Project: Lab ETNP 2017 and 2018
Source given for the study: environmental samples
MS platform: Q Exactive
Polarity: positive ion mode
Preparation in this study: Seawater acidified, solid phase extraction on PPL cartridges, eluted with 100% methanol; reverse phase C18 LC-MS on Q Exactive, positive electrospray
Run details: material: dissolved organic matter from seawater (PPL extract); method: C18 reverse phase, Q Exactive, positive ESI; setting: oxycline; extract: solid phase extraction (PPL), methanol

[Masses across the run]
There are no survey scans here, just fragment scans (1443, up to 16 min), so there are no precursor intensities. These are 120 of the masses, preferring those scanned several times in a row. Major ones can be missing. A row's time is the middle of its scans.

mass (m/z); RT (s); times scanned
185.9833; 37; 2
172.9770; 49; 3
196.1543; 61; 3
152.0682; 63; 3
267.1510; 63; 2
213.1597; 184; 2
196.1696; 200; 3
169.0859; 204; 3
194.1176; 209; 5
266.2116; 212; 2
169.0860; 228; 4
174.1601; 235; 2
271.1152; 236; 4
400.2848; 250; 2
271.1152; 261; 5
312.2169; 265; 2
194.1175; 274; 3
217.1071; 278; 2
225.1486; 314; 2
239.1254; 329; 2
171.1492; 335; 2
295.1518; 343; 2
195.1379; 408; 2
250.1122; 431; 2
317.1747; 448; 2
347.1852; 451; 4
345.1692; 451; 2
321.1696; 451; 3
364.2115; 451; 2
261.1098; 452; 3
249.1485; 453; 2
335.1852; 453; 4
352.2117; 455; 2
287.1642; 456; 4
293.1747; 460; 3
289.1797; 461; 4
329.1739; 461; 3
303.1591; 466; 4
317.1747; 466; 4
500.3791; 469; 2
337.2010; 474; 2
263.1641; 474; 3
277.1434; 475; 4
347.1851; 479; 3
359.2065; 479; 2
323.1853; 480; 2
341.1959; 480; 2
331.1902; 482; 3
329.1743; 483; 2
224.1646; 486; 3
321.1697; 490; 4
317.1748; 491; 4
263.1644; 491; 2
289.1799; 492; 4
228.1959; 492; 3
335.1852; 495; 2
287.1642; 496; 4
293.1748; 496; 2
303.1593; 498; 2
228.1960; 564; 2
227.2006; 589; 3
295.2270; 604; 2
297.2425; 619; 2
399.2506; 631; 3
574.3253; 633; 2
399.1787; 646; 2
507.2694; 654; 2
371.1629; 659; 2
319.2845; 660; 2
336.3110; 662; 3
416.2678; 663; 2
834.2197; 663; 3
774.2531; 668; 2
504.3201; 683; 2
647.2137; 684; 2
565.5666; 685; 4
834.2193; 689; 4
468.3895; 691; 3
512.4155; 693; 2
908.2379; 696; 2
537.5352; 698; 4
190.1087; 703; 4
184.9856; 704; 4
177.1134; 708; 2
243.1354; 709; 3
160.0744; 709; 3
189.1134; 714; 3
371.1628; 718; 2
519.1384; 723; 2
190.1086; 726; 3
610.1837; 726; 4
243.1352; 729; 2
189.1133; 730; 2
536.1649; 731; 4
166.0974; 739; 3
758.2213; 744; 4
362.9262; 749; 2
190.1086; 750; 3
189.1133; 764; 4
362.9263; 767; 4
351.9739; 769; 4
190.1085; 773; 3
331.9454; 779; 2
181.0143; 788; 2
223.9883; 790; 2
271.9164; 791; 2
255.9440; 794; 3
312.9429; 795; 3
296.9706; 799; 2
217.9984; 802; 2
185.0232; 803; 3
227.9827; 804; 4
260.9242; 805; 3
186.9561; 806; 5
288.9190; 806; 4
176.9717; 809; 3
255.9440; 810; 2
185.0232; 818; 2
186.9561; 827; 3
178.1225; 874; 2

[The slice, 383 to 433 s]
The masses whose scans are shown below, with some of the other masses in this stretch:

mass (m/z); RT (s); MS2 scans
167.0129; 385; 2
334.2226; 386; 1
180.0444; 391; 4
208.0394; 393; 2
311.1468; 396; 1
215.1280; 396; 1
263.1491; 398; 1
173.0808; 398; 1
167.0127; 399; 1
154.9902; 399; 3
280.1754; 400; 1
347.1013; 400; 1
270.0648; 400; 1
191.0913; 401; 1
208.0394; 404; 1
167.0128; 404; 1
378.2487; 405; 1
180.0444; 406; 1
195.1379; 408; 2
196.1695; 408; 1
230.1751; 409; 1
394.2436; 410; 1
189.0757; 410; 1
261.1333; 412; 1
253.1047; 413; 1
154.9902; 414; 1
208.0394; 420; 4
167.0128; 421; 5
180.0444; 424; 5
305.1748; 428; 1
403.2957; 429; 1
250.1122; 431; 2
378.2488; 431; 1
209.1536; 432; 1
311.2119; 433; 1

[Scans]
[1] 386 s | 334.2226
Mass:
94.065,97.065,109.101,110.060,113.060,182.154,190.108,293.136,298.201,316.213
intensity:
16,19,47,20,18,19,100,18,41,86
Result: Ion C16H32NO6+, likely [M+H]+ of C16H31NO6; structure open. (p = 0.90).
Peak assignments: 316.213 C16H30NO5+ loss of H2O; 298.201 C16H28NO4+ loss of 2 H2O; 190.108 C8H16NO4+ loss of C8H16O2; 182.154 C11H20NO+ loss of C5H12O5; 113.060 C6H9O2+; 110.060 C6H8NO+; 109.101 C8H13+; 97.065 C6H9O+; 94.065 C6H8N+

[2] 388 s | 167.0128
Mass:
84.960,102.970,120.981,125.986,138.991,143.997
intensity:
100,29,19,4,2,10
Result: Reads as inorganic or metal-containing ion. (p = 0.80)

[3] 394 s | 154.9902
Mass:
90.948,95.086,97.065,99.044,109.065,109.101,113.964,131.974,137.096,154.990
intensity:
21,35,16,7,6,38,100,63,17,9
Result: Likely iron adduct ion: FeC4H7N2O+. (p = 0.92)

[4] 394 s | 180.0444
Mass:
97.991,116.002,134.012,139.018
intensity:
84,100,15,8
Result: Likely calcium adduct ion: CaC6H10N3O+. (p = 0.90)

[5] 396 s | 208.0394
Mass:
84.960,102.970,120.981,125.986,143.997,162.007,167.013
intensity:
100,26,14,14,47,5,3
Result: Likely calcium adduct ion: CaC7H10N3O2+. (p = 0.80)

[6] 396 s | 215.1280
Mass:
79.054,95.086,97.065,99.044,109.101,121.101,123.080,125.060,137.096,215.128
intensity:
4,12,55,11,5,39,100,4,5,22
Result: Composition C11H19O4+; not identified further. (p = 1.00).
Peak assignments: 215.128 C11H19O4+ precursor; 137.096 C9H13O+ loss of C2H6O3; 123.080 C8H11O+ loss of C3H8O3; 121.101 C9H13+ loss of C2H6O4; 109.101 C8H13+ loss of C3H6O4; 99.044 C5H7O2+ loss of C6H12O2; 97.065 C6H9O+ loss of C5H10O3; 95.086 C7H11+ loss of C4H8O4; 79.054 C6H7+ loss of C5H12O4

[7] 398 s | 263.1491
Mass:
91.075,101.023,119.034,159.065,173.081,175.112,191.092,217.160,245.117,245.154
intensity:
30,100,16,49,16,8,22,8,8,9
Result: Ion C12H23O6+, likely [M+H]+ of C12H22O6; structure open. (p = 0.96).
Structure candidates for C12H22O6 [M+H]+, most likely first: bis(2-methoxypropyl) butanedioate, COC(C)COC(=O)CCC(=O)OCC(C)OC (0.09); bis(3-methoxypropyl) butanedioate, COCCCOC(=O)CCC(=O)OCCCOC (in silico) (0.06); bis(1-methoxypropan-2-yl) butanedioate, COCC(C)OC(=O)CCC(=O)OC(C)COC (in silico) (0.03); none of these (0.82)
Peak assignments: 191.092 C8H15O5+ loss of C4H8O; 173.081 C8H13O4+ loss of C4H10O2; 159.065 C7H11O4+ loss of C5H12O2; 119.034 C4H7O4+ loss of C8H16O2; 101.023 C4H5O3+ loss of C8H18O3; 91.075 C4H11O2+ loss of C8H12O4

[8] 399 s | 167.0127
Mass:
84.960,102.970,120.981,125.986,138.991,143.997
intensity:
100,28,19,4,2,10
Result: Reads as inorganic or metal-containing ion. (p = 0.80)

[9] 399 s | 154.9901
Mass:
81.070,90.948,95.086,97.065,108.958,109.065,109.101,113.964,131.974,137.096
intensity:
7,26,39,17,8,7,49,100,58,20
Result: Likely iron adduct ion: FeC4H7N2O+. (p = 0.92)

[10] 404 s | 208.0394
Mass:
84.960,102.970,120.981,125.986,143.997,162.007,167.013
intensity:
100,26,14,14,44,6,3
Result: Likely calcium adduct ion: CaC7H10N3O2+. (p = 0.80)

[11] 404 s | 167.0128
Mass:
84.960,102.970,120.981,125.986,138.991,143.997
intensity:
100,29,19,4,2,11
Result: Reads as inorganic or metal-containing ion. (p = 0.80)

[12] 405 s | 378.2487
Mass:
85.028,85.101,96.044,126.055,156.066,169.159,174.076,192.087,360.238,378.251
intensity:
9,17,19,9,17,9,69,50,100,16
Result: Ion C18H36NO7+, likely [M+H]+ of C18H35NO7; structure open. (p = 0.93).
Peak assignments: 378.251 C18H36NO7+ precursor; 360.238 C18H34NO6+ loss of H2O; 192.087 C7H14NO5+ loss of C11H22O2; 174.076 C7H12NO4+; 169.159 C11H21O+; 156.066 C7H10NO3+; 126.055 C6H8NO2+; 96.044 C5H6NO+; 85.101 C6H13+; 85.028 C4H5O2+

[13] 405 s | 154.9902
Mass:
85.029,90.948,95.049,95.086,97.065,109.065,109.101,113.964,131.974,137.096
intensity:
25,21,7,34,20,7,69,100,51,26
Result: Likely iron adduct ion: FeC4H7N2O+. (p = 0.92)

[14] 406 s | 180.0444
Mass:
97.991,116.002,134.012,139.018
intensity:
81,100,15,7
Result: Likely calcium adduct ion: CaC6H10N3O+. (p = 0.90)

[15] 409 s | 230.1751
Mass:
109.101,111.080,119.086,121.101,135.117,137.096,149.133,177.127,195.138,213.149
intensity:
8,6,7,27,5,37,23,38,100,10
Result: Ion C12H24NO3+, likely [M+NH4]+ of C12H20O3; structure open. (p = 0.97). Likely class: Lactones.
Peak assignments: 213.149 C12H21O3+ loss of NH3; 195.138 C12H19O2+ loss of H2O + NH3; 177.127 C12H17O+ loss of 2 H2O + NH3; 149.133 C11H17+; 137.096 C9H13O+; 135.117 C10H15+; 121.101 C9H13+; 119.086 C9H11+; 111.080 C7H11O+ loss of C5H13NO2; 109.101 C8H13+ loss of C4H11NO3

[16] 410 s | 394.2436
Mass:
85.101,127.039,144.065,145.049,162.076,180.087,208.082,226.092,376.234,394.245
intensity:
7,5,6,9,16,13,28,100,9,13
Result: Composition C18H36NO8+; not identified further. (p = 0.99).
Peak assignments: 394.245 C18H36NO8+ precursor; 376.234 C18H34NO7+ loss of H2O; 226.092 C7H16NO7+ loss of C11H20O; 208.082 C7H14NO6+ loss of C11H22O2; 180.087 C6H14NO5+; 162.076 C6H12NO4+; 145.049 C6H9O4+; 144.065 C6H10NO3+; 127.039 C6H7O3+; 85.101 C6H13+

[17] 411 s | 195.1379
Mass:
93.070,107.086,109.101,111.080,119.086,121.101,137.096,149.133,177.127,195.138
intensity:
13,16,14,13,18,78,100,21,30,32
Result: Elutes with scan 15, and the two masses fit one molecule, C12H20O3, as [M+NH4]+ there and [M+H-H2O]+ here. The ion is then C12H19O2+.
Peak assignments: 195.138 C12H19O2+ precursor; 177.127 C12H17O+ loss of H2O; 149.133 C11H17+ loss of CH2O2; 137.096 C9H13O+ loss of C3H6O; 121.101 C9H13+ loss of C3H6O2; 119.086 C9H11+ loss of C3H8O2; 111.080 C7H11O+ loss of C5H8O; 109.101 C8H13+ loss of C4H6O2; 107.086 C8H11+ loss of C4H8O2; 93.070 C7H9+ loss of C5H10O2

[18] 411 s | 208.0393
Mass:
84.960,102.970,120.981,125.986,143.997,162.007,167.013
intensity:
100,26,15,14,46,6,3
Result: Likely calcium adduct ion: CaC7H10N3O2+. (p = 0.80)

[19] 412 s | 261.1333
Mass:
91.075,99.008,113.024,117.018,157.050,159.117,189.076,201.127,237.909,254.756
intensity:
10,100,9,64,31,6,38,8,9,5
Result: Ion C12H21O6+, likely [M+H]+ of C12H20O6; structure open. (p = 0.90).
Peak assignments: 189.076 C8H13O5+ loss of C4H8O; 157.050 C7H9O4+ loss of C5H12O2; 117.018 C4H5O4+ loss of C8H16O2; 113.024 C5H5O3+ loss of C7H16O3; 99.008 C4H3O3+ loss of C8H18O3; 91.075 C4H11O2+ loss of C8H10O4

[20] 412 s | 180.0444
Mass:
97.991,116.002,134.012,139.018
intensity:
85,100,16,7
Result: Likely calcium adduct ion: CaC6H10N3O+. (p = 0.90)

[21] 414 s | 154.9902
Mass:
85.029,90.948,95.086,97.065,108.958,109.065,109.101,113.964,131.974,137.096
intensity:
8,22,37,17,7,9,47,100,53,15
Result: Likely iron adduct ion: FeC4H7N2O+. (p = 0.92)

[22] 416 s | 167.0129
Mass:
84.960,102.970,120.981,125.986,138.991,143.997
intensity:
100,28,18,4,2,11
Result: Reads as inorganic or metal-containing ion. (p = 0.80)

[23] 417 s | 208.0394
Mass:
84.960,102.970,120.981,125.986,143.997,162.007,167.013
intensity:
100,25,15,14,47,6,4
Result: Likely calcium adduct ion: CaC7H10N3O2+. (p = 0.80)

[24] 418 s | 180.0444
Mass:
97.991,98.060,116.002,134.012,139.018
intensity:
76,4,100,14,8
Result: Likely calcium adduct ion: CaC6H10N3O+. (p = 0.90)

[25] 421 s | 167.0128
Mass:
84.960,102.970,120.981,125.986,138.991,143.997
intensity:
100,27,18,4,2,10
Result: Reads as inorganic or metal-containing ion. (p = 0.80)

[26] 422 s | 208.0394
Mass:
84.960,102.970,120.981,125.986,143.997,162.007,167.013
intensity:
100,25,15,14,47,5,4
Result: Likely calcium adduct ion: CaC7H10N3O2+. (p = 0.80)

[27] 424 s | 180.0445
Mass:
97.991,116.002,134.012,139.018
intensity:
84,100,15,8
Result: Likely calcium adduct ion: CaC6H10N3O+. (p = 0.90)

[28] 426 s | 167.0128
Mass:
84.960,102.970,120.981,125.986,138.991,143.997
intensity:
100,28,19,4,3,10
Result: Reads as inorganic or metal-containing ion. (p = 0.80)

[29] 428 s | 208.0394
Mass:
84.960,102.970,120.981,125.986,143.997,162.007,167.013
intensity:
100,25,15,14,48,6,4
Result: Likely calcium adduct ion: CaC7H10N3O2+. (p = 0.80)

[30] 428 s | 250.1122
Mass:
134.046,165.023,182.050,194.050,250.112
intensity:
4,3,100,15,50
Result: Tentatively N-(3-methylbut-2-enyl)-2-methylsulfanyl-7H-purin-6-amine, CSc1nc(NCC=C(C)C)c2[nH]cnc2n1 (C11H15N5S, [M+H]+). (p = 0.61).
Structure candidates for C11H15N5S [M+H]+, most likely first: N-(3-methylbut-2-enyl)-2-methylsulfanyl-7H-purin-6-amine, CSc1nc(NCC=C(C)C)c2[nH]cnc2n1 (0.61); none of these (0.39)
Peak assignments: 250.112 C11H16N5S+ precursor; 194.050 C7H8N5S+ loss of C4H8; 182.050 C6H8N5S+ loss of C5H8; 134.046 C5H4N5+ loss of C6H12S

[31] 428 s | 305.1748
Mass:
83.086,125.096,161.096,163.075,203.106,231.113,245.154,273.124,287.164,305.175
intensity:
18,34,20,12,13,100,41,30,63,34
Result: Composition C18H25O4+; not identified further. (p = 0.99).
Peak assignments: 305.175 C18H25O4+ precursor; 287.164 C18H23O3+ loss of H2O; 245.154 C16H21O2+ loss of C2H4O2; 203.106 C13H15O2+ loss of C5H10O2; 163.075 C10H11O2+ loss of C8H14O2; 161.096 C11H13O+ loss of C7H12O3; 125.096 C8H13O+ loss of C10H12O3; 83.086 C6H11+

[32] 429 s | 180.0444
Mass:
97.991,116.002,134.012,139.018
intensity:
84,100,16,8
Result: Likely calcium adduct ion: CaC6H10N3O+. (p = 0.90)

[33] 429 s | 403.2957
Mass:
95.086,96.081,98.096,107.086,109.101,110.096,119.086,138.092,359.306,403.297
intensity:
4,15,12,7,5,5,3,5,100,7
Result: Ion C24H39N2O3+, likely [M+H]+ of C24H38N2O3; structure open. (p = 0.86).
Peak assignments: 403.297 C24H39N2O3+ precursor; 359.306 C23H39N2O+ loss of CO2; 138.092 C8H12NO+; 110.096 C7H12N+; 109.101 C8H13+; 107.086 C8H11+; 98.096 C6H12N+; 96.081 C6H10N+

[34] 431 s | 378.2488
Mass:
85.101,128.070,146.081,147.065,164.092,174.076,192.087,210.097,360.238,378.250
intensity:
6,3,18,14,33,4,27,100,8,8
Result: Ion C18H36NO7+, likely [M+H]+ of C18H35NO7; structure open. (p = 0.99).
Peak assignments: 378.250 C18H36NO7+ precursor; 360.238 C18H34NO6+ loss of H2O; 210.097 C7H16NO6+ loss of C11H20O; 192.087 C7H14NO5+ loss of C11H22O2; 164.092 C6H14NO4+; 147.065 C6H11O4+; 146.081 C6H12NO3+; 85.101 C6H13+

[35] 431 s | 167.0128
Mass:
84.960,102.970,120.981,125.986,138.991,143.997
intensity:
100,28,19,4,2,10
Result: Reads as inorganic or metal-containing ion. (p = 0.80)

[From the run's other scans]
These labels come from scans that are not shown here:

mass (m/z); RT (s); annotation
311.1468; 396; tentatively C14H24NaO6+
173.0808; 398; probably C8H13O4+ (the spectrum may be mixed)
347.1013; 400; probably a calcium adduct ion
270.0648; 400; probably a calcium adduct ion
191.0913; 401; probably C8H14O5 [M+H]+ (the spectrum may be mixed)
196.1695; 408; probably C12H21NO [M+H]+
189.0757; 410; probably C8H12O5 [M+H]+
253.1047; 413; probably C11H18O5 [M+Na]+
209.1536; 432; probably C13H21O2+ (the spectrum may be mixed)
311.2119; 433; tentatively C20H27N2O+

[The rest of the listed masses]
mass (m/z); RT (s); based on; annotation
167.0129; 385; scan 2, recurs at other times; probably an inorganic or metal-containing ion (perhaps background, or a peak's tail)
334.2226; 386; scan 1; probably C16H31NO6 [M+H]+
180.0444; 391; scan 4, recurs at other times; probably a calcium adduct ion (perhaps background, or a peak's tail)
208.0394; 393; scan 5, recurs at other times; probably a calcium adduct ion (perhaps background, or a peak's tail)
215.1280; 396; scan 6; C11H19O4+
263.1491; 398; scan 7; probably C12H22O6 [M+H]+
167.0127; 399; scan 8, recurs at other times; probably an inorganic or metal-containing ion (perhaps background, or a peak's tail)
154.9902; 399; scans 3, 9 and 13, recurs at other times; probably an iron adduct ion (perhaps background, or a peak's tail)
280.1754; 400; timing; probably [M+NH4]+ of the molecule that gives 263.1491 (C12H22O6)
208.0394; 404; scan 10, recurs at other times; probably a calcium adduct ion (perhaps background, or a peak's tail)
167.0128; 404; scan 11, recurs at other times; probably an inorganic or metal-containing ion (perhaps background, or a peak's tail)
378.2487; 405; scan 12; probably C18H35NO7 [M+H]+
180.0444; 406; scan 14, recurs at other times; probably a calcium adduct ion (perhaps background, or a peak's tail)
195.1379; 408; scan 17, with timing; probably [M+H-H2O]+ of the molecule that gives 230.1751 (C12H20O3)
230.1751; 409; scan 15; probably C12H20O3 [M+NH4]+
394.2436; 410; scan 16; C18H36NO8+
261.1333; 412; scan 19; probably C12H20O6 [M+H]+
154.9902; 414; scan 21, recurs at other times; probably an iron adduct ion (perhaps background, or a peak's tail)
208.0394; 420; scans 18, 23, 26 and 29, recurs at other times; probably a calcium adduct ion (perhaps background, or a peak's tail)
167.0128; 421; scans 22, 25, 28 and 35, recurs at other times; probably an inorganic or metal-containing ion (perhaps background, or a peak's tail)
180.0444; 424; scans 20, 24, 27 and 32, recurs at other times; probably a calcium adduct ion (perhaps background, or a peak's tail)
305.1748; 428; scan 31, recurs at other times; C18H25O4+ (perhaps background, or a peak's tail)
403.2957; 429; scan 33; probably C24H38N2O3 [M+H]+
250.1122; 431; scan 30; tentatively N-(3-methylbut-2-enyl)-2-methylsulfanyl-7H-purin-6-amine, C11H15N5S [M+H]+
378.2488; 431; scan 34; probably C18H35NO7 [M+H]+

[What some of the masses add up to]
- At 398 s, 2 masses probably come from one molecule, C12H22O6: 263.1491 [M+H]+ and 280.1754 [M+NH4]+.
- At 409 s, 2 masses probably come from one molecule, C12H20O3: 230.1751 [M+NH4]+ and 195.1379 [M+H-H2O]+.